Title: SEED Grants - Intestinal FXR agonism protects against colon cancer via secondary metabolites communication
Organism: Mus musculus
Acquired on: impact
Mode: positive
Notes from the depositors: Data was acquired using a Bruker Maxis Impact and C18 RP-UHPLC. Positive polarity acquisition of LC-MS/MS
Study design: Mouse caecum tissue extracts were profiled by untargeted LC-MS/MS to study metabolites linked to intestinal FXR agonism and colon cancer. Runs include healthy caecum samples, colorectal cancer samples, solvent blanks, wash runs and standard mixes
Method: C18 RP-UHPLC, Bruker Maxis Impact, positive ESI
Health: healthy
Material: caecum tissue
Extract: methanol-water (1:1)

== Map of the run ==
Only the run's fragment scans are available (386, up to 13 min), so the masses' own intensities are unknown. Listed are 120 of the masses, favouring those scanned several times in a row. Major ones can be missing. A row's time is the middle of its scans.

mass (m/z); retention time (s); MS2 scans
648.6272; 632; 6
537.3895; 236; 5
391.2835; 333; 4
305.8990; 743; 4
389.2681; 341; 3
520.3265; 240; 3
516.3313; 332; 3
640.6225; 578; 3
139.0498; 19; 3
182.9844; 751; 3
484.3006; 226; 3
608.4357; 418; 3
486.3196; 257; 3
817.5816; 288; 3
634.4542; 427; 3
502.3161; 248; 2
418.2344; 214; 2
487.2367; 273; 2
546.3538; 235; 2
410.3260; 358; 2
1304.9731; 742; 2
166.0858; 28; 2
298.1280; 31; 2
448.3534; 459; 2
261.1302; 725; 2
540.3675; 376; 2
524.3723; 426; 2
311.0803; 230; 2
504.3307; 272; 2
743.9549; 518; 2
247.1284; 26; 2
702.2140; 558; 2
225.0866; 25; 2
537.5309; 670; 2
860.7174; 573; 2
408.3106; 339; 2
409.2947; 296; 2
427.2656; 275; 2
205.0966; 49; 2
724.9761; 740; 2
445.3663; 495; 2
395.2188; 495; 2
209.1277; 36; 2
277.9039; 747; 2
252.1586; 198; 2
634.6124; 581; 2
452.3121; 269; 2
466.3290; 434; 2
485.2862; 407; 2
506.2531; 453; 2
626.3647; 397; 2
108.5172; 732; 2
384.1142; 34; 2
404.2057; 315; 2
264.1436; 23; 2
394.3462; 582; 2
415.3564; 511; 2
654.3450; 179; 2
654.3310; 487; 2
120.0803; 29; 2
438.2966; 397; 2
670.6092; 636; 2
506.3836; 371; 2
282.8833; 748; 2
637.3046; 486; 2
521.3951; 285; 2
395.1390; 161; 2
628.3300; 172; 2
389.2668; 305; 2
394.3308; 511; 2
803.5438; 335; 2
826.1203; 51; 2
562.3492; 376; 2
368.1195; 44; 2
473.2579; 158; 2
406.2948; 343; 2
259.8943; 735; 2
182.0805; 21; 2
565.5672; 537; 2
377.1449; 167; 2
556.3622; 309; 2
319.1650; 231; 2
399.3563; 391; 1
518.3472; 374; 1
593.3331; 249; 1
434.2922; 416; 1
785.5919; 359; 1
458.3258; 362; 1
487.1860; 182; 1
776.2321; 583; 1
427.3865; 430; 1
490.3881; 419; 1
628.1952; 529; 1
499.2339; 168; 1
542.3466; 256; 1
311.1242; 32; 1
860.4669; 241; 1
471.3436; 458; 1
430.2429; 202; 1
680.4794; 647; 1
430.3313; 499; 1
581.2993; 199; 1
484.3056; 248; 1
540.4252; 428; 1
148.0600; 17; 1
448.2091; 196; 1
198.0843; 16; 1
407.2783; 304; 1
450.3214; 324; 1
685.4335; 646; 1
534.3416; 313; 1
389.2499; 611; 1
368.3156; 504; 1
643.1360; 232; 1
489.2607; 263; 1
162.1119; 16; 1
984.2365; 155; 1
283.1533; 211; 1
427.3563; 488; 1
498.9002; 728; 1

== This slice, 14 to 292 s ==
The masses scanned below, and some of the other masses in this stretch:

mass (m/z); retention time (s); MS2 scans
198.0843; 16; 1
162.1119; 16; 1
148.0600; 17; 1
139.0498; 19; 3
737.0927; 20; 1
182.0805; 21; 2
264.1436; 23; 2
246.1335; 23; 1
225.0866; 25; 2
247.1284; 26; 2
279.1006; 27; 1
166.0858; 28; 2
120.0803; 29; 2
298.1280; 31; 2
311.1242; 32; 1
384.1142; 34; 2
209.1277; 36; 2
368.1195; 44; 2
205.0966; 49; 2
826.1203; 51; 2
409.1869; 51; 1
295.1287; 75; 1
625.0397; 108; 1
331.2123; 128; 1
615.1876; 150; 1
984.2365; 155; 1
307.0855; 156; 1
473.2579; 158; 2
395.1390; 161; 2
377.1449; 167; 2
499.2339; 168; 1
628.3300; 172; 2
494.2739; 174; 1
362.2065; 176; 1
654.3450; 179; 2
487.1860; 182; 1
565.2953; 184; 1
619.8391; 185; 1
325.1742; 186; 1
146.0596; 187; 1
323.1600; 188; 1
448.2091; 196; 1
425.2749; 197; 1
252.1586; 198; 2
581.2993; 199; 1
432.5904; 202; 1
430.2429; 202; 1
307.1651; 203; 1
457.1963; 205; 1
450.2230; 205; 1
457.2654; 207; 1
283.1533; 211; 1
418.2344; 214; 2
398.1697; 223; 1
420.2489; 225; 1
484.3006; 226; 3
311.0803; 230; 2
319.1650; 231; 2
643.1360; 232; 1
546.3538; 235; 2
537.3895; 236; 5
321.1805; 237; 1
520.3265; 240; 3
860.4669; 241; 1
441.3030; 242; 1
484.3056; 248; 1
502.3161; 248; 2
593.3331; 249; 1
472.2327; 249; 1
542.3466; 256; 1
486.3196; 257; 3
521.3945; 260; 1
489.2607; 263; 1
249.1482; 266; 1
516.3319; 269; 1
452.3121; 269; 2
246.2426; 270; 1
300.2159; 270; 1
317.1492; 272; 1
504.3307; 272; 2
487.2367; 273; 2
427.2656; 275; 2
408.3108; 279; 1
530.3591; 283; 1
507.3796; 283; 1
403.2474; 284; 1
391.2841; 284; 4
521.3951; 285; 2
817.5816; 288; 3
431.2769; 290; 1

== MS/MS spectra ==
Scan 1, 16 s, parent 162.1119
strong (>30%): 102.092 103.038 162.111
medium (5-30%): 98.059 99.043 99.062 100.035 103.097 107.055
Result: Ion formula C7H16NO3+; adduct and structure open. Confidence 1.00. Class: Organonitrogen compounds.
Peaks: 98.059 C5H8NO+; 99.043 C5H7O2+; 102.092 C5H12NO+ loss of C2H4O2; 103.038 C4H7O3+ loss of C3H9N; 162.111 precursor

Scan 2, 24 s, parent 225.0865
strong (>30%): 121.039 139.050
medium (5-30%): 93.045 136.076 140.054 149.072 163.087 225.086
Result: C10H13N2O4+; most likely C10H12N2O4 as [M+H]+. No structure assigned. Confidence 0.94.
Peaks: 93.045 C5H5N2+; 121.039 C6H5N2O+; 136.076 C8H10NO+ loss of C2H3NO3; 139.050 C6H7N2O2+ loss of C4H6O2; 163.087 C9H11N2O+ loss of CH2O3; 225.086 precursor
Ranked candidates for C10H12N2O4 [M+H]+: CC(CC(=O)O)OC(=O)C=Cc1c[nH]cn1 (in silico) (16%); 3-[1-(1-acetyloxyethyl)imidazol-4-yl]prop-2-enoic acid, CC(=O)OC(C)n1cnc(C=CC(=O)O)c1 (7%); O=C(O)CCCOC(=O)C=Cc1c[nH]cn1 (in silico) (3%); not listed (74%)

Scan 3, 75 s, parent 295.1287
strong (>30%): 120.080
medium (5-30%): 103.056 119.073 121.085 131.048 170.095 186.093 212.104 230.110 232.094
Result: C14H19N2O5+; most likely C14H18N2O5 as [M+H]+. No structure assigned. Confidence 0.91. Class: Carboxylic acids and derivatives.
Peaks: 119.073 C8H9N+•; 120.080 C8H10N+; 131.048 C9H7O+; 170.095 C12H12N+
Ranked candidates for C14H18N2O5 [M+H]+: Glutamylphenylalanine, NC(CCC(=O)NC(Cc1ccccc1)C(=O)O)C(=O)O (38%); Gaburedin A, O=C(O)CCCNC(=O)NC(Cc1ccccc1)C(=O)O (4%); not listed (58%)

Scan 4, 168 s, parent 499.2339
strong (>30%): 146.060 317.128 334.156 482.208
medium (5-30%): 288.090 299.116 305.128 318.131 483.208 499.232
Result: Neutral losses: NH3 to 482.208. No confident formula. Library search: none.

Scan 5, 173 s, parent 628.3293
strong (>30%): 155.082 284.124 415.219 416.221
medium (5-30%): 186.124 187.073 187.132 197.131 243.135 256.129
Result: C27H46N7O10+; most likely C27H45N7O10 as [M+H]+. No structure assigned. Confidence 0.97.
Peaks: 155.082 C7H11N2O2+; 186.124 C8H16N3O2+; 187.073 C8H7N6+; 187.132 C10H19O3+; 197.131 C15H17+; 243.135 C12H15N6+
Ranked candidates for C27H45N7O10 [M+H]+: CCC(C)C(NC(=O)C(CCC(=O)O)NC(=O)CNC(=O)C1CCCN1C(=O)C(NC(=O)C(N)CC(N)=O)C(C)C)C(=O)O (in silico) (8%); CC(C)CC(NC(=O)C(CCC(=O)O)NC(=O)CNC(=O)C1CCCN1C(=O)C(NC(=O)C(N)CC(N)=O)C(C)C)C(=O)O (in silico) (3%); not listed (89%)

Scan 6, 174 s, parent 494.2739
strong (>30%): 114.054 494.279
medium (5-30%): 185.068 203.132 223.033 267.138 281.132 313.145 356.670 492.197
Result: By mass alone: 114.054 C5H8NO2+. No confident formula. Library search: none.

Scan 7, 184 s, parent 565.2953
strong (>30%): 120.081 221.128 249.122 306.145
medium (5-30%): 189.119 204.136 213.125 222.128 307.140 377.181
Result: C26H41N6O8+; most likely C26H40N6O8 as [M+H]+. No structure assigned. Confidence 0.88. Class: Polypeptides. A better scan would help confirm this.
Peaks: 120.081 C8H10N+; 204.136 C11H16N4+•; 221.128 C12H17N2O2+; 222.128 C16H16N+; 249.122 C13H17N2O3+; 307.140 C14H19N4O4+; 377.181 C18H25N4O5+

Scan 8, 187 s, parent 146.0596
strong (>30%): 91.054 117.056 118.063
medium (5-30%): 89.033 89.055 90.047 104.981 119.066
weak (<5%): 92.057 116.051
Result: Ion formula C9H8NO+; adduct and structure open. A better scan would help confirm this. Confidence 0.98.
Peaks: 91.054 C7H7+ loss of C2HNO; 117.056 C8H7N+•

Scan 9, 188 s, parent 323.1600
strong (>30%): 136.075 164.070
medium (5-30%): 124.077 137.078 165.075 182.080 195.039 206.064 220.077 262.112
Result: Ion formula C16H23N2O5+; adduct and structure open. Confidence 0.92.
Peaks: 136.075 C8H10NO+; 164.070 C9H10NO2+; 182.080 C9H12NO3+; 195.039 C8H7N2O4+

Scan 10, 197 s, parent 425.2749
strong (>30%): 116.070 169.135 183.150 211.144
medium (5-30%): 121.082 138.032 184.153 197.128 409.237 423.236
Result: Best ion formula, uncertain: C21H37N4O5+.

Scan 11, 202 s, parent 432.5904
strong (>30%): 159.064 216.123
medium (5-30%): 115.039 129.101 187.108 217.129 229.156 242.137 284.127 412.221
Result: By mass alone: 115.039 C5H7O3+. No confident formula. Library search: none.

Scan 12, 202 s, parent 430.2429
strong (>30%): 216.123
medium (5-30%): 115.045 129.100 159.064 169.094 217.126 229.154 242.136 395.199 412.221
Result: Best ion formula, uncertain: C21H36NO8+. Confidence 0.55.
Peaks: 159.064 C7H11O4+; 216.123 C10H18NO4+

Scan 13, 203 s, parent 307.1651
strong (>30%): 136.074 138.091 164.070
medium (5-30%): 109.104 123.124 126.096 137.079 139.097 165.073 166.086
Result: Best ion formula, uncertain: C16H23N2O4+. This ion alone may not settle the call. Confidence 0.85.
Peaks: 136.074 C8H10NO+; 138.091 C8H12NO+; 164.070 C9H10NO2+; 166.086 C9H12NO2+

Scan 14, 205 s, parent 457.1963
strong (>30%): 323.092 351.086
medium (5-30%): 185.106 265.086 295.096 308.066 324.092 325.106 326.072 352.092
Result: Best ion formula, uncertain: C24H29N2O7+. Confidence 0.76.
Peaks: 185.106 C12H13N2+; 265.086 C17H13O3+; 295.096 C18H15O4+; 308.066 C18H12O5+•; 323.092 C22H13NO2+•; 325.106 C19H17O5+
Ranked candidates: Mitopodozide, CCNNC(=O)C1C(c2cc(OC)c(OC)c(OC)c2)c2cc3c(cc2C(O)C1CO)OCO3 as [M+H-H2O]+ (13%); CCN(CC)Cc1ccc(O)c2c1CC1CC3CC(=O)C(C(N)=O)=C(O)C3(O)C(=O)C1=C2O as [M+H]+ (4%); COc1cc(C=CC(=O)O)cc(-c2cc(C=CC(=O)NCCCCN)cc(OC)c2O)c1O as [M+H]+ (in silico) (4%); not listed (79%)

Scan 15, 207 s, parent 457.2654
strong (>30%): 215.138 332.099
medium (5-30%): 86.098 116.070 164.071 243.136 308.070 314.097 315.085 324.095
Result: Best ion formula, uncertain: C21H37N4O7+. Confidence 0.54.
Peaks: 116.070 C5H10NO2+; 164.071 C9H10NO2+; 215.138 C10H19N2O3+; 243.136 C16H19O2+; 314.097 C12H16N3O7+

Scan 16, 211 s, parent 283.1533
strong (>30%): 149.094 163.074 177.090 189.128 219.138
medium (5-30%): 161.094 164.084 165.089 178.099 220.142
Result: Ion formula C15H23O5+; adduct and structure open. A better scan would help confirm this.

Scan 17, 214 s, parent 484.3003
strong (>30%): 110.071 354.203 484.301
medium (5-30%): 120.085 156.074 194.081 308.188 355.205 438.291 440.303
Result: By mass alone: 110.071 C5H8N3+. No confident formula. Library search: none.

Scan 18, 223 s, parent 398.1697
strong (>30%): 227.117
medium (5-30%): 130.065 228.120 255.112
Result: C21H24N3O5+; most likely C21H23N3O5 as [M+H]+. No structure assigned. Confidence 0.81.
Peaks: 130.065 C9H8N+; 227.117 C14H15N2O+; 255.112 C15H15N2O2+
Ranked candidates for C21H23N3O5 [M+H]+: O=C(Cc1c[nH]c2ccccc12)C(=O)N1CCCC1C(=O)N1CCCC1C(=O)O (in silico) (21%); not listed (79%)

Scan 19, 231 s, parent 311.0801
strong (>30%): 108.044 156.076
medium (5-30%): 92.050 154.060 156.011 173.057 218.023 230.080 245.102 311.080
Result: Likely Sulfadimethoxine, COc1cc(NS(=O)(=O)c2ccc(N)cc2)nc(OC)n1 (C12H14N4O4S, [M+H]+). Confidence 0.78. Class: Benzene and substituted derivatives.
Peaks: 92.050 C6H6N+ from *c1ccc(N)cc1; 108.044 C6H6NO+; 154.060 C6H8N3O2+ from *Nc1cc(OC)nc(OC)n1; 156.011 C6H6NO2S+ from *S(=O)(=O)c1ccc(N)cc1; 156.076 C6H10N3O2+ from *Nc1cc(OC)nc(OC)n1; 173.057 C9H7N3O+•; 218.023 C6H8N3O4S+ from *S(=O)(=O)Nc1cc(OC)nc(OC)n1; 245.102 C12H13N4O2+ loss of H2O2S; 311.080 precursor
Ranked candidates for C12H14N4O4S [M+H]+: Sulfadimethoxine, COc1cc(NS(=O)(=O)c2ccc(N)cc2)nc(OC)n1 (78%); sulphamoprine, COc1cc(OC)nc(NS(=O)(=O)c2ccc(N)cc2)n1 (9%); Sulfadoxine, COc1ncnc(NS(=O)(=O)c2ccc(N)cc2)c1OC (5%); not listed (8%)

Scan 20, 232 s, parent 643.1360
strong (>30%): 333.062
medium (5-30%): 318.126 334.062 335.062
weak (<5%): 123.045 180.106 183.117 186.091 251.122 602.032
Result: Appears at about the same time as scan 19, and the two masses fit one molecule, C12H14N4O4S, as [M+H]+ there and [2M+Na]+ here. So this ion is probably C24H28N8NaO8S2+.
Peaks: 183.117 C9H20NaS+

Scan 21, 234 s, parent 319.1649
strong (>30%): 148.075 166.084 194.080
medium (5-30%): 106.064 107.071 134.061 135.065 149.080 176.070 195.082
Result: C17H23N2O4+; most likely C17H22N2O4 as [M+H]+. No structure assigned. Confidence 0.86.
Peaks: 106.064 C7H8N+; 148.075 C9H10NO+; 176.070 C10H10NO2+; 194.080 C10H12NO3+

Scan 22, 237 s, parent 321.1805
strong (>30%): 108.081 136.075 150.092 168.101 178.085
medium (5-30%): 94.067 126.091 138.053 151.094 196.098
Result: C17H25N2O4+; most likely C17H24N2O4 as [M+H]+. No structure assigned. A better scan would help confirm this. Confidence 0.79.
Peaks: 108.081 C7H10N+; 126.091 C7H12NO+; 136.075 C8H10NO+; 168.101 C9H14NO2+; 178.085 C10H12NO2+

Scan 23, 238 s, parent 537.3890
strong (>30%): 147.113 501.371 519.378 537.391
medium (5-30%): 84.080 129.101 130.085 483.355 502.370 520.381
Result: C30H53N2O6+; most likely C30H52N2O6 as [M+H]+. No structure assigned.

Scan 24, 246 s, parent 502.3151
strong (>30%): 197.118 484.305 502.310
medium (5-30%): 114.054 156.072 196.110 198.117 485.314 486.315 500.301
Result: Neutral losses: H2O to 484.305. By mass alone: 114.054 C5H8NO2+. No confident formula. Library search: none.

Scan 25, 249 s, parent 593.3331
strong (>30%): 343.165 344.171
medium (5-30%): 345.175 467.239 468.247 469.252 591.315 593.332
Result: C33H45N4O6+; most likely C33H44N4O6 as [M+H]+. No structure assigned. Confidence 0.88. Class: Tetrapyrroles and derivatives.
Peaks: 343.165 C19H23N2O4+; 344.171 C19H24N2O4+•; 467.239 C28H35O6+; 468.247 C26H34N3O5+; 593.332 precursor
Ranked candidates for C33H44N4O6 [M+H]+: CCC1=C(C)C(=O)NC1CC1=NC(=Cc2[nH]c(CC3NC(=O)C(CC)C3C)c(C)c2CCC(=O)O)C(CCC(=O)O)=C1C (in silico) (12%); CCC=C(C)C(Cc1[nH]c(C=C2N=C(CC3NC(=O)C(C)=C3CC)C(C)=C2CCC(=O)O)c(CCC(=O)O)c1C)NC=O (4%); not listed (84%)

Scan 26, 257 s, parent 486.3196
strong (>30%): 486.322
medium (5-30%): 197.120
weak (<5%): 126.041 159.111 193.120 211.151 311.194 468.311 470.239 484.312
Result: Ion formula C29H44NO5+; adduct and structure open. A better scan would help confirm this.

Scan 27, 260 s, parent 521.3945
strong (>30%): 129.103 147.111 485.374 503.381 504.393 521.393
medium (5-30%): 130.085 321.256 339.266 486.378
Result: C30H53N2O5+; most likely C30H52N2O5 as [M+H]+. No structure assigned. Confidence 0.91. Class: Steroids and steroid derivatives.
Peaks: 129.103 C6H13N2O+; 130.085 C6H12NO2+; 485.374 C30H49N2O3+ loss of 2 H2O; 503.381 C30H51N2O4+ loss of H2O; 521.393 precursor
Ranked candidates for C30H52N2O5 [M+H]+: CC(CCC(=O)NC(CCCCN)C(=O)O)C1CCC2C3C(O)CC4CCCCC4(C)C3CC(O)C12C (in silico) (14%); Lys-DCA, CC(CCC(=O)NC(CCCCN)C(=O)O)C1CCC2C3CCC4CC(O)CCC4(C)C3CC(O)C12C (7%); CC(CCC(=O)NCCCCC(N)C(=O)O)C1CCC2C3C(O)CC4CC(O)CCC4(C)C3CCC12C (in silico) (5%); not listed (74%)

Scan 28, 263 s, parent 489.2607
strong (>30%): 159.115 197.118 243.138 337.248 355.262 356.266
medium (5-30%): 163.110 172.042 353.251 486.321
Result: C24H42O8P+; most likely C24H41O8P as [M+H]+. No structure assigned.

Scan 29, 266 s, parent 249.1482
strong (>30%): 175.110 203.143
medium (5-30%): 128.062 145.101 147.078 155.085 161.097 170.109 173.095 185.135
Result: C15H21O3+; most likely C15H20O3 as [M+H]+. No structure assigned.

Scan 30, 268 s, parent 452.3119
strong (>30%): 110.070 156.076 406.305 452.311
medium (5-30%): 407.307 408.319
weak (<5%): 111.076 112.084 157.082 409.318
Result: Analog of FA 18:2 amide of histidine; mass difference +34.0055, +H2O2. Ion C24H42N3O5+, neutral C24H41N3O5. The formula is firmer than the structure.
Peaks: 110.070 C5H8N3+; 156.076 C6H10N3O2+; 406.305 C23H40N3O3+ loss of CH2O2; 452.311 precursor

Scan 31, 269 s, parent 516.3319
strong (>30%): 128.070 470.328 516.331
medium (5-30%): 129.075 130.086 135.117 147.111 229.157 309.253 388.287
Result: No confident formula. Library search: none.

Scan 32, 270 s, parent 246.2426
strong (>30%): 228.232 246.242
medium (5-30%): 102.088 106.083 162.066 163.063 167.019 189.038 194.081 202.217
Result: Ion formula C14H32NO2+; adduct and structure open.

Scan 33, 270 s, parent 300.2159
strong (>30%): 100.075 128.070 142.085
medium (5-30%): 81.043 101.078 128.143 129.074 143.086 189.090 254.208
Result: C16H30NO4+; most likely C16H29NO4 as [M+H]+. No structure assigned. Confidence 0.76.
Peaks: 100.075 C5H10NO+; 128.070 C6H10NO2+; 128.143 C8H18N+; 142.085 C7H12NO2+

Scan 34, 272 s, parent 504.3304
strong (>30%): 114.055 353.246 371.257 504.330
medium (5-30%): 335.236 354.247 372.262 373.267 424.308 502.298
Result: Ion formula C29H46NO6+; adduct and structure open. A better scan would help confirm this. Confidence 0.93.
Peaks: 114.055 C5H8NO2+; 353.246 C24H33O2+; 371.257 C24H35O3+; 504.330 precursor
Ranked candidates for C29H45NO6 [M+H]+: C#CCC(NC(=O)CCC(C)C1CCC2C3C(O)CC4CC(O)CCC4(C)C3CC(O)C12C)C(=O)O (12%); not listed (88%)

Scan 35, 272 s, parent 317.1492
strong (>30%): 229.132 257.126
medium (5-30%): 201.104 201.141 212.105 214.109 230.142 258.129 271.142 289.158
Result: C17H21N2O4+; most likely C17H20N2O4 as [M+H]+. No structure assigned. Confidence 0.91.
Peaks: 229.132 C14H17N2O+ loss of C3H4O3; 257.126 C15H17N2O2+ loss of C2H4O2; 271.142 C16H19N2O2+ loss of CH2O2

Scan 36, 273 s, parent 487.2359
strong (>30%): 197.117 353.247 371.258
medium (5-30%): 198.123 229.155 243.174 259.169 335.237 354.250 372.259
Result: Best ion formula, uncertain: C24H39O8S+. Confidence 0.81. Class: Steroids and steroid derivatives.
Peaks: 197.117 C11H17O3+; 243.174 C17H23O+; 259.169 C17H23O2+; 335.237 C21H35OS+; 371.258 C21H39O3S+
Ranked candidates for C24H38O8S [M+H]+: CC(CCC(=O)O)C1CCC2C3C(OS(=O)(=O)O)CC4CC(=O)CCC4(C)C3CC(O)C12C (34%); CC(CCC(=O)O)C1CCC2C3C(O)C=C4CC(OS(=O)(=O)O)CCC4(C)C3CC(O)C12C (in silico) (3%); not listed (63%)

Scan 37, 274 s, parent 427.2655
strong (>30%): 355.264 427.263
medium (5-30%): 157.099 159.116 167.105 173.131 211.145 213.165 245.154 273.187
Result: By mass alone: 173.131 C13H17+, 159.116 C12H15+. No confident formula. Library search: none.

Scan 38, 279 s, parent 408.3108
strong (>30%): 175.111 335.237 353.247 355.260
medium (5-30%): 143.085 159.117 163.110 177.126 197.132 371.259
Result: Best ion formula, uncertain: C24H42NO4+.

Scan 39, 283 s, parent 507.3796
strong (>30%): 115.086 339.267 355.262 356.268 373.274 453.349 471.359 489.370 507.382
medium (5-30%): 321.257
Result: Neutral losses: 2 H2O to 471.359. By mass alone: 115.086 C5H11N2O+. No confident formula. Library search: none.

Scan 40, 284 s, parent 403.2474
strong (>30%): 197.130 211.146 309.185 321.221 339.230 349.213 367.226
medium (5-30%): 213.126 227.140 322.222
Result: Level 3: C24H34O5 | [M+H]+ | Dehydrocholic acid or isomer | CC(CCC(=O)O)C1CCC2C3C(=O)CC4CC(=O)CCC4(C)C3CC(=O)C12C.
Peaks: 211.146 C16H19+; 213.126 C15H17O+; 309.185 C21H25O2+; 321.221 C23H29O+; 339.230 C23H31O2+ loss of CH2O2 + H2O; 349.213 C24H29O2+ loss of 3 H2O; 367.226 C24H31O3+ loss of 2 H2O

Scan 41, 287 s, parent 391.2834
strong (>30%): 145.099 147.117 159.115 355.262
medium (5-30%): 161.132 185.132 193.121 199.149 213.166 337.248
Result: C24H39O4+; most likely C24H38O4 as [M+H]+. No structure assigned.

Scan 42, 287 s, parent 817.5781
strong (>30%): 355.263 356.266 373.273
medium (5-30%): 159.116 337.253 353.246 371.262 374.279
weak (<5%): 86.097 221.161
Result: Best ion formula, uncertain: C48H81O10+. Confidence 0.72.
Peaks: 159.116 C12H15+; 337.253 C24H33O+; 353.246 C24H33O2+; 355.263 C24H35O2+; 373.273 C24H37O3+

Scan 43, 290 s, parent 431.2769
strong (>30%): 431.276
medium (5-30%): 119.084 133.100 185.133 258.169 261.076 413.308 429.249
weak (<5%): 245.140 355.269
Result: Best ion formula, uncertain: C24H40NaO5+. A better scan would help confirm this.

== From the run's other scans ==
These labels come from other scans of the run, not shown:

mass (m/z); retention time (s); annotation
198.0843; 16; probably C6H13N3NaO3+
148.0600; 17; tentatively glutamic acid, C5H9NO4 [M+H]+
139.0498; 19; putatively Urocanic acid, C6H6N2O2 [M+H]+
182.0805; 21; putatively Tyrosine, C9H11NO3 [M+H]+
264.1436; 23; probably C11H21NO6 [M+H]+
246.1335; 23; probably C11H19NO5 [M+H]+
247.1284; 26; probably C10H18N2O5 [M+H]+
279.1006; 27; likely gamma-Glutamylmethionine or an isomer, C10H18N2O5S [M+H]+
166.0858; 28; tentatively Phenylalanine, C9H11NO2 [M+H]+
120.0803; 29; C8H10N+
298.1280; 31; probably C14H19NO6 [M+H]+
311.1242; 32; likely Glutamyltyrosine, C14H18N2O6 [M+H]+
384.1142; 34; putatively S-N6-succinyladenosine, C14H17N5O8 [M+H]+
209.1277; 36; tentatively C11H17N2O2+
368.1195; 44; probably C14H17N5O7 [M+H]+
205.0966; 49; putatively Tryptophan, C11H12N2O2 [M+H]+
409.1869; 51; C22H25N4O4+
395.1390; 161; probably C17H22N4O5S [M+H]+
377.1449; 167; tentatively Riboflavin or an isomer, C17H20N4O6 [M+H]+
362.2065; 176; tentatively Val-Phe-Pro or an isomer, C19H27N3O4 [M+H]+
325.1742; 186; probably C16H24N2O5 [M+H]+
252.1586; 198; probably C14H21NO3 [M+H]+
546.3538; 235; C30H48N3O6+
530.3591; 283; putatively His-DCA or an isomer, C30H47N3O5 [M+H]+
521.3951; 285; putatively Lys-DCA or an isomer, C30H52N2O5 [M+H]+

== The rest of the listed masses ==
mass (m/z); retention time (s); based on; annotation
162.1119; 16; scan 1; C7H16NO3+
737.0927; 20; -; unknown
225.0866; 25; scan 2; probably C10H12N2O4 [M+H]+
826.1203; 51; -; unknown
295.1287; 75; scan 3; probably C14H18N2O5 [M+H]+
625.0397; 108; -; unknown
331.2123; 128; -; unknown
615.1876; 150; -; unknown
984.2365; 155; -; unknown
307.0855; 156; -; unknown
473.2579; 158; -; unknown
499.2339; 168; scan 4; unknown
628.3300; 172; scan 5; probably C27H45N7O10 [M+H]+
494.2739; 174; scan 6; unknown
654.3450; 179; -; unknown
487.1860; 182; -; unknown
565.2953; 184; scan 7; probably C26H40N6O8 [M+H]+
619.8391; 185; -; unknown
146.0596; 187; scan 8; probably C9H8NO+
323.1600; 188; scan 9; C16H23N2O5+
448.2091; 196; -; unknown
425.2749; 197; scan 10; tentatively C21H37N4O5+
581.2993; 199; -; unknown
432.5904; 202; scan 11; unknown
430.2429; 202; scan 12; tentatively C21H36NO8+
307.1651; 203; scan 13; tentatively C16H23N2O4+
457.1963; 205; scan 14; tentatively C24H29N2O7+
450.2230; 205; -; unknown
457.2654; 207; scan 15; tentatively C21H37N4O7+
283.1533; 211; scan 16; probably C15H23O5+
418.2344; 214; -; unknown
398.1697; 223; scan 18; probably C21H23N3O5 [M+H]+
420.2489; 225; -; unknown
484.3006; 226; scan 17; unknown
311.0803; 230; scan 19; likely Sulfadimethoxine, C12H14N4O4S [M+H]+, often an added standard
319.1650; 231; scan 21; probably C17H22N2O4 [M+H]+
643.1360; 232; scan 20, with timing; probably [2M+Na]+ of the molecule that gives 311.0803 (likely Sulfadimethoxine), often an added standard
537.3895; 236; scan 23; probably C30H52N2O6 [M+H]+
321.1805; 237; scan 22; probably C17H24N2O4 [M+H]+
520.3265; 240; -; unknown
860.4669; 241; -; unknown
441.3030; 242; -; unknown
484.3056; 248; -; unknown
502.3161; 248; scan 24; unknown
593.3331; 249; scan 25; probably C33H44N4O6 [M+H]+
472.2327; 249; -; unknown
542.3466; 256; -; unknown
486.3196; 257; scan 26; probably C29H44NO5+
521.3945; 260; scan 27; probably C30H52N2O5 [M+H]+
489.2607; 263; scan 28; probably C24H41O8P [M+H]+
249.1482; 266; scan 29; probably C15H20O3 [M+H]+
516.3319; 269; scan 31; unknown
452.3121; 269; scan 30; C24H42N3O5+
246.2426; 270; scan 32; probably C14H32NO2+
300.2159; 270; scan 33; probably C16H29NO4 [M+H]+
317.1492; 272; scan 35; probably C17H20N2O4 [M+H]+
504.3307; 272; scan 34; probably C29H46NO6+
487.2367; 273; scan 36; tentatively C24H39O8S+
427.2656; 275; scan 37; unknown
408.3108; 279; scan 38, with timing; probably [M+NH4]+ of the molecule that gives 391.2841 (C24H38O4)
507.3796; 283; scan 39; unknown
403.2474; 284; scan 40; tentatively Dehydrocholic acid or an isomer, C24H34O5 [M+H]+
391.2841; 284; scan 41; probably C24H38O4 [M+H]+
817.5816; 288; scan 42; tentatively C48H81O10+
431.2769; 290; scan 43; tentatively C24H40NaO5+

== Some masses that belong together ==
- At 230 s, 2 masses probably come from one molecule, likely Sulfadimethoxine (C12H14N4O4S), often an added standard: 311.0803 [M+H]+ and 643.1360 [2M+Na]+.
- At 284 s, 2 masses probably come from one molecule, C24H38O4: 391.2841 [M+H]+ and 408.3108 [M+NH4]+.